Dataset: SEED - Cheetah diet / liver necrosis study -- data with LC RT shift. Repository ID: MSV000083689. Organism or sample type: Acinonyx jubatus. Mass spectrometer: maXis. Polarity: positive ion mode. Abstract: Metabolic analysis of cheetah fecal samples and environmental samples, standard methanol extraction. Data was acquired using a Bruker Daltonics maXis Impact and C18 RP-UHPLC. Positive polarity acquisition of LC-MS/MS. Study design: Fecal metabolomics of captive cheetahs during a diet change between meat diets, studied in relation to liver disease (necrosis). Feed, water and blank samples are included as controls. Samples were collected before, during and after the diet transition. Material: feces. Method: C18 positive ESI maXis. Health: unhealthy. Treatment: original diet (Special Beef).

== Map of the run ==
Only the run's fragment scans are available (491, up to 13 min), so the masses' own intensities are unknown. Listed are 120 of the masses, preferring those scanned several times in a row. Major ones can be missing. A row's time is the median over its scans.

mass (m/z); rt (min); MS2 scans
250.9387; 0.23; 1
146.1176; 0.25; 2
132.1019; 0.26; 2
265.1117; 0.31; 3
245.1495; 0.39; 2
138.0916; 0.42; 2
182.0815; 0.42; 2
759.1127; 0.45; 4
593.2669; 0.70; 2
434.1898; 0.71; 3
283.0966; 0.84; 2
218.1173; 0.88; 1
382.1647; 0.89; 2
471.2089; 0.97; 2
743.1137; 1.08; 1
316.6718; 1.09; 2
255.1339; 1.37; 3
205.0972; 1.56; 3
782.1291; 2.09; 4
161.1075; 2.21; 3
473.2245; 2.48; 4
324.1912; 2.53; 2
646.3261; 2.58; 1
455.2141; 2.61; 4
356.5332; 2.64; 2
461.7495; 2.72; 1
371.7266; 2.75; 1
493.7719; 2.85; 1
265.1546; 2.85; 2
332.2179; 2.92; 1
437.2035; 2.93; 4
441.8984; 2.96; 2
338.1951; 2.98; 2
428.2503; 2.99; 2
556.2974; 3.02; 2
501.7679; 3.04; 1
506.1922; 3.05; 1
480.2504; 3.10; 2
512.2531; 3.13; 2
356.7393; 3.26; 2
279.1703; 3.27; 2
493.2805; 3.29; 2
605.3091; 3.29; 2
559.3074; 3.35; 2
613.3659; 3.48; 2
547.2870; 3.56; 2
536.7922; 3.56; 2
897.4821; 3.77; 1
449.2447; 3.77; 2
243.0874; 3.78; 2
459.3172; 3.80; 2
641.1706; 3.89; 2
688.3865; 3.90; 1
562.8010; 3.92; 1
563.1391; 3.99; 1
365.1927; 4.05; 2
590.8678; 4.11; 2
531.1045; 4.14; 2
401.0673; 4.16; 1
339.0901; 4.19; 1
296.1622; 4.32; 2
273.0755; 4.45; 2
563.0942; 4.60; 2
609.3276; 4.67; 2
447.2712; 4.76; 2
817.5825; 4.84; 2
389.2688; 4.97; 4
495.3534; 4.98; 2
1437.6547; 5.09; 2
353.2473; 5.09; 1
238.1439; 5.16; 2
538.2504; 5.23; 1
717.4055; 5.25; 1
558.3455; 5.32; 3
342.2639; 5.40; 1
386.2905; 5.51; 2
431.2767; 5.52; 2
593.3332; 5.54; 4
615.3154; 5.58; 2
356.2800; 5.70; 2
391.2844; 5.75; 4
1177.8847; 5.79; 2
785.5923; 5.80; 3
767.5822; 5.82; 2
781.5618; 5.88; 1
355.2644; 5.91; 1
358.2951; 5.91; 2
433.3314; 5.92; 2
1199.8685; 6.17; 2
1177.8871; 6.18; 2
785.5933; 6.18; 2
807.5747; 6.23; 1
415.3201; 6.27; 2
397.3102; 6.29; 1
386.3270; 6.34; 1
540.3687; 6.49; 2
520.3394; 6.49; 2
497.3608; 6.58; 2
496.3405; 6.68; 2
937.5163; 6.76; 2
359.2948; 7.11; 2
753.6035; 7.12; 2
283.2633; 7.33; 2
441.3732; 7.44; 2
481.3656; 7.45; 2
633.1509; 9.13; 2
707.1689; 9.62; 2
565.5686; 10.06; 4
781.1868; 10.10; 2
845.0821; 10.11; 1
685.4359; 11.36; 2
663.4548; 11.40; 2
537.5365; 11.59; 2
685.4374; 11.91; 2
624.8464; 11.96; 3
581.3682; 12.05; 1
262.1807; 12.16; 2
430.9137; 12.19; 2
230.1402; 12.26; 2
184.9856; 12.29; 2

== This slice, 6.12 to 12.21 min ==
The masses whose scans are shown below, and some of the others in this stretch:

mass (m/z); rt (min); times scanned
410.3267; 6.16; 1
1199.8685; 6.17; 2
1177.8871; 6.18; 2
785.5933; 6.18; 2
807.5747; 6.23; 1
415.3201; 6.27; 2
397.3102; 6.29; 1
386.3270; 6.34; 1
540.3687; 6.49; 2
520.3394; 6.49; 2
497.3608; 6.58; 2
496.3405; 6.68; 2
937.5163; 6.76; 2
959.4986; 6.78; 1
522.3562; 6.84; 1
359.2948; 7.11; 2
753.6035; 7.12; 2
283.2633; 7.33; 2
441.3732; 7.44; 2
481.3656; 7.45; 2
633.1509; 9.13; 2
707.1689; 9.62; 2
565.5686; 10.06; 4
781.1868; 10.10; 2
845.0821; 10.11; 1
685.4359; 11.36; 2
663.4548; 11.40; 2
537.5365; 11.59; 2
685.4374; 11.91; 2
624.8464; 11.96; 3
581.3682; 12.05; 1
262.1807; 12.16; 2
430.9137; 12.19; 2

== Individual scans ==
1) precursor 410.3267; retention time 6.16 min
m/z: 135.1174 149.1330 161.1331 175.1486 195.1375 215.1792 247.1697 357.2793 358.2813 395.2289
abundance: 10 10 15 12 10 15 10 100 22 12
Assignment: Level 3: C24H40O4 | [M+NH4]+ | Deoxycholic acid or isomer | CC(CCC(=O)O)C1CCC2C3CCC4CC(O)CCC4(C)C3CC(O)C12C Alternative with the same formula: ChenoDeoxyCholic acid (CC(CCC(=O)O)C1CCC2C3C(O)CC4CC(O)CCC4(C)C3CCC12C).
Annotated peaks: 357.2793 C24H37O2+ loss of 2 H2O + NH3; 215.1792 C16H23+; 195.1375 C12H19O2+; 175.1486 C13H19+; 161.1331 C12H17+; 149.1330 C11H17+; 135.1174 C10H15+

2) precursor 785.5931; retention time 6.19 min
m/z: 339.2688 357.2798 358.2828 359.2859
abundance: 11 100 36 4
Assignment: Elutes with scan 1, and together they fit one molecule, C24H40O4, as [M+NH4]+ there and [2M+H]+ here. The ion is then C48H81O8+.
Annotated peaks: 357.2798 C24H37O2+; 339.2688 C24H35O+

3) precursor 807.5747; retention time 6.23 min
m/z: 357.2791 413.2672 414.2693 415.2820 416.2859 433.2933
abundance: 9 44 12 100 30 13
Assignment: Elutes with scan 1, and together they fit one molecule, C24H40O4, as [M+NH4]+ there and [2M+Na]+ here. That would make the ion C48H80NaO8+.
Annotated peaks: 415.2820 C24H40NaO4+; 357.2791 C24H37O2+

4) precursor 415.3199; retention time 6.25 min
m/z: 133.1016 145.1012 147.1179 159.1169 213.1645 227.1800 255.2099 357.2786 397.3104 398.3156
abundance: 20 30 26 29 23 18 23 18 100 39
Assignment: Ion formula C27H43O3+; adduct and structure open. (p = 1.00).
Annotated peaks: 397.3104 C27H41O2+ loss of H2O; 357.2786 C24H37O2+ loss of C3H6O; 255.2099 C19H27+; 227.1800 C17H23+; 213.1645 C16H21+; 159.1169 C12H15+; 147.1179 C11H15+; 145.1012 C11H13+; 133.1016 C10H13+

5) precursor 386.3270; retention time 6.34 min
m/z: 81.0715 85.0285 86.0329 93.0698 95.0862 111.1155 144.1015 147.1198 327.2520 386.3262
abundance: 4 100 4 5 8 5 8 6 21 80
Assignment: Lipid: CAR 15:0 (C22H43NO4, [M+H]+).
Annotated peaks: 386.3262 C22H44NO4+ precursor; 327.2520 C19H35O4+ loss of C3H9N; 144.1015 C7H14NO2+; 95.0862 C7H11+; 93.0698 C7H9+; 85.0285 C4H5O2+

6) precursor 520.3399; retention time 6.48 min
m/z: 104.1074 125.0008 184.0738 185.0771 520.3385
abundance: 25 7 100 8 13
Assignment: Level 3: LPC 18:2 | C26H50NO7P | [M+H]+. The chain is known only by its carbons and double bonds.
Annotated peaks: 520.3385 C26H51NO7P+ precursor; 184.0738 C5H15NO4P+; 125.0008 C2H6O4P+; 104.1074 C5H14NO+

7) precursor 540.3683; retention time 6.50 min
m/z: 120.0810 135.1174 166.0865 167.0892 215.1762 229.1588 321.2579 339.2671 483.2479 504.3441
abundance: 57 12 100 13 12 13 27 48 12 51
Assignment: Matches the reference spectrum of Phe-DCA. Formula C33H49NO5, ion [M+H]+, structure CC(CCC(=O)NC(Cc1ccccc1)C(=O)O)C1CCC2C3CCC4CC(O)CCC4(C)C3CC(O)C12C. Ambiguous: Phe-HDCA (CC(CCC(=O)NC(Cc1ccccc1)C(=O)O)C1CCC2C3CC(O)C4CC(O)CCC4(C)C3CCC12C) fits too.
Annotated peaks: 339.2671 C24H35O+; 321.2579 C24H33+; 229.1588 C16H21O+; 166.0865 C9H12NO2+; 135.1174 C10H15+; 120.0810 C8H10N+

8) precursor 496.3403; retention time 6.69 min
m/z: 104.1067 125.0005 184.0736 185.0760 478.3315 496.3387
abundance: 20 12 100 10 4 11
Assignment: LPC 16:0, C24H50NO7P, [M+H]+; lysophosphatidylcholine by its class-specific fragments.
Annotated peaks: 496.3387 C24H51NO7P+ precursor; 478.3315 C24H49NO6P+ loss of H2O; 184.0736 C5H15NO4P+; 125.0005 C2H6O4P+; 104.1067 C5H14NO+

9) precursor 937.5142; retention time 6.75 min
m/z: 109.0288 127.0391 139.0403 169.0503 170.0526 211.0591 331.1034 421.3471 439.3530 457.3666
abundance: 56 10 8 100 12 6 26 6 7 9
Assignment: Ion formula C49H77O17+; adduct and structure open. (p = 0.94). Likely class: Prenol lipids.
Annotated peaks: 457.3666 C30H49O3+; 421.3471 C30H45O+; 331.1034 C14H19O9+; 169.0503 C8H9O4+; 127.0391 C6H7O3+; 109.0288 C6H5O2+

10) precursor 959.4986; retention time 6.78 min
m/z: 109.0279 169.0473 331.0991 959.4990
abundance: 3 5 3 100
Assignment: Likely formula C49H76O17 ([M+Na]+, ion C49H76NaO17+). This ion alone may not settle the call. (p = 0.91).
Annotated peaks: 959.4990 C49H76NaO17+ precursor; 331.0991 C12H20NaO9+; 169.0473 C6H10NaO4+; 109.0279 C6H5O2+

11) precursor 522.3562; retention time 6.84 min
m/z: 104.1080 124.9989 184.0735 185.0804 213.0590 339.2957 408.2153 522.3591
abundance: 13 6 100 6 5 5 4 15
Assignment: Fragments are those of a lysophosphatidylcholine. Mass fits LPC 18:1, C26H52NO7P, as [M+H]+.
Annotated peaks: 522.3591 C26H53NO7P+ precursor; 408.2153 C18H35NO7P+; 185.0804 C9H13O4+; 184.0735 C5H15NO4P+; 104.1080 C5H14NO+

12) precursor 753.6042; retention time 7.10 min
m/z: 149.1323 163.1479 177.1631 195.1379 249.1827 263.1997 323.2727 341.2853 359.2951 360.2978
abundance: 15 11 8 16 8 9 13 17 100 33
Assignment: Ion formula C48H81O6+; adduct and structure open. (p = 1.00). Likely class: Steroids and steroid derivatives.
Annotated peaks: 359.2951 C24H39O2+; 341.2853 C24H37O+; 323.2727 C24H35+; 263.1997 C17H27O2+; 195.1379 C12H19O2+; 177.1631 C13H21+; 163.1479 C12H19+; 149.1323 C11H17+

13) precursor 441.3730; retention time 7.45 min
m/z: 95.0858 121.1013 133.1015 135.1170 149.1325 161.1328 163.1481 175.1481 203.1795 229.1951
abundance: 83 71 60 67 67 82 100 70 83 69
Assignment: [M+H]+ of Soyaspongenol C (C30H48O2); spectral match. CC1(C)C=CC2(C)CCC3(C)C(=CCC4C5(C)CCC(O)C(C)(CO)C5CCC43C)C2C1.
Annotated peaks: 229.1951 C17H25+; 203.1795 C15H23+; 175.1481 C13H19+; 163.1481 C12H19+; 161.1328 C12H17+; 149.1325 C11H17+; 135.1170 C10H15+; 133.1015 C10H13+; 121.1013 C9H13+; 95.0858 C7H11+

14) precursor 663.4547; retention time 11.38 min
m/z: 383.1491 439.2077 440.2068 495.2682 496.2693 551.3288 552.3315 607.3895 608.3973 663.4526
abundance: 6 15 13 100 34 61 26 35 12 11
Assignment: C42H63O4P, seen as [M+H]+. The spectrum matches Tris(2,4-di-tert-butylphenyl)phosphate, CC(C)(C)c1ccc(OP(=O)(Oc2ccc(C(C)(C)C)cc2C(C)(C)C)Oc2ccc(C(C)(C)C)cc2C(C)(C)C)c(C(C)(C)C)c1 (MSI level 2).
Annotated peaks: 663.4526 C42H64O4P+ precursor; 608.3973 C38H57O4P+•; 607.3895 C38H56O4P+ loss of C4H8; 551.3288 C34H48O4P+; 495.2682 C30H40O4P+

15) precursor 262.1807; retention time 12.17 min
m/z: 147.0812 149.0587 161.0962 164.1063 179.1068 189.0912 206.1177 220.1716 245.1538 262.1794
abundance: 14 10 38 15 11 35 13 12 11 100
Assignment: Ion formula C16H24NO2+; adduct and structure open. (p = 0.98).
Annotated peaks: 262.1794 C16H24NO2+ precursor; 245.1538 C16H21O2+ loss of NH3; 206.1177 C12H16NO2+ loss of C4H8; 189.0912 C12H13O2+ loss of C4H11N; 179.1068 C11H15O2+ loss of C5H9N; 164.1063 C10H14NO+ loss of C6H10O; 161.0962 C11H13O+; 147.0812 C10H11O+

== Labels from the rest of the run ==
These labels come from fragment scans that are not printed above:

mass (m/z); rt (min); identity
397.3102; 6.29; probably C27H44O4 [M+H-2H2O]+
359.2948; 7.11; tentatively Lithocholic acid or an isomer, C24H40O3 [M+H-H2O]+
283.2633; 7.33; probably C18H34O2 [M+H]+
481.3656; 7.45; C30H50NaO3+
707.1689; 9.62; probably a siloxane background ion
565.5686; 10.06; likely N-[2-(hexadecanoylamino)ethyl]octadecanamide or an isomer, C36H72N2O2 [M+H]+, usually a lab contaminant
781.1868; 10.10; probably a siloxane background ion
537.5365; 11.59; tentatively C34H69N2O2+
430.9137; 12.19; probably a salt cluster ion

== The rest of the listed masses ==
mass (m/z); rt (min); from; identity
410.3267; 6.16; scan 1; tentatively Deoxycholic acid or an isomer, C24H40O4 [M+NH4]+
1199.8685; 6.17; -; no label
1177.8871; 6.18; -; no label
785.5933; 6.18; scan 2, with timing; probably [2M+H]+ of the molecule that gives 410.3267 (tentatively Deoxycholic acid or an isomer)
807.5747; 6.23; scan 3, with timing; probably [2M+Na]+ of the molecule that gives 410.3267 (tentatively Deoxycholic acid or an isomer)
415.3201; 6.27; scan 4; C27H43O3+
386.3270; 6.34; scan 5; CAR 15:0, C22H43NO4 [M+H]+
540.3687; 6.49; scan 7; putatively Phe-DCA or an isomer, C33H49NO5 [M+H]+
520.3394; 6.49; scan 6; LPC 18:2, C26H50NO7P [M+H]+
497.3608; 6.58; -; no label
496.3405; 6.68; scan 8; LPC 16:0, C24H50NO7P [M+H]+
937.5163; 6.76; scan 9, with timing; probably [M+H]+ of the molecule that gives 959.4986 (C49H76O17)
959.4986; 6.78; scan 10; probably C49H76O17 [M+Na]+
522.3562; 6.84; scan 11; LPC 18:1, C26H52NO7P [M+H]+
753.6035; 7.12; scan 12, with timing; probably [2M+H]+ of the molecule that gives 359.2948 (tentatively Lithocholic acid or an isomer)
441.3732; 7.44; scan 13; putatively Soyaspongenol C, C30H48O2 [M+H]+
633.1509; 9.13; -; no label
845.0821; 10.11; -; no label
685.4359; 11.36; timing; probably [M+Na]+ of the molecule that gives 663.4548 (putatively Tris(2,4-di-tert-butylphenyl)phosphate), usually a lab contaminant
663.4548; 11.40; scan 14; putatively Tris(2,4-di-tert-butylphenyl)phosphate, C42H63O4P [M+H]+, usually a lab contaminant
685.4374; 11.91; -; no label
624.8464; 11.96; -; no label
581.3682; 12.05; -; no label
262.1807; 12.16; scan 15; C16H24NO2+

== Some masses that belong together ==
- At 6.16 min, 3 masses probably come from one molecule, tentatively Deoxycholic acid or an isomer (C24H40O4): 410.3267 [M+NH4]+, 785.5933 [2M+H]+ and 807.5747 [2M+Na]+.
- At 6.78 min, 2 masses probably come from one molecule, C49H76O17: 959.4986 [M+Na]+ and 937.5163 [M+H]+.
- At 7.11 min, 2 masses probably come from one molecule, tentatively Lithocholic acid or an isomer (C24H40O3): 359.2948 [M+H-H2O]+ and 753.6035 [2M+H]+.
- At 11.40 min, 2 masses probably come from one molecule, putatively Tris(2,4-di-tert-butylphenyl)phosphate (C42H63O4P), usually a lab contaminant: 663.4548 [M+H]+ and 685.4359 [M+Na]+.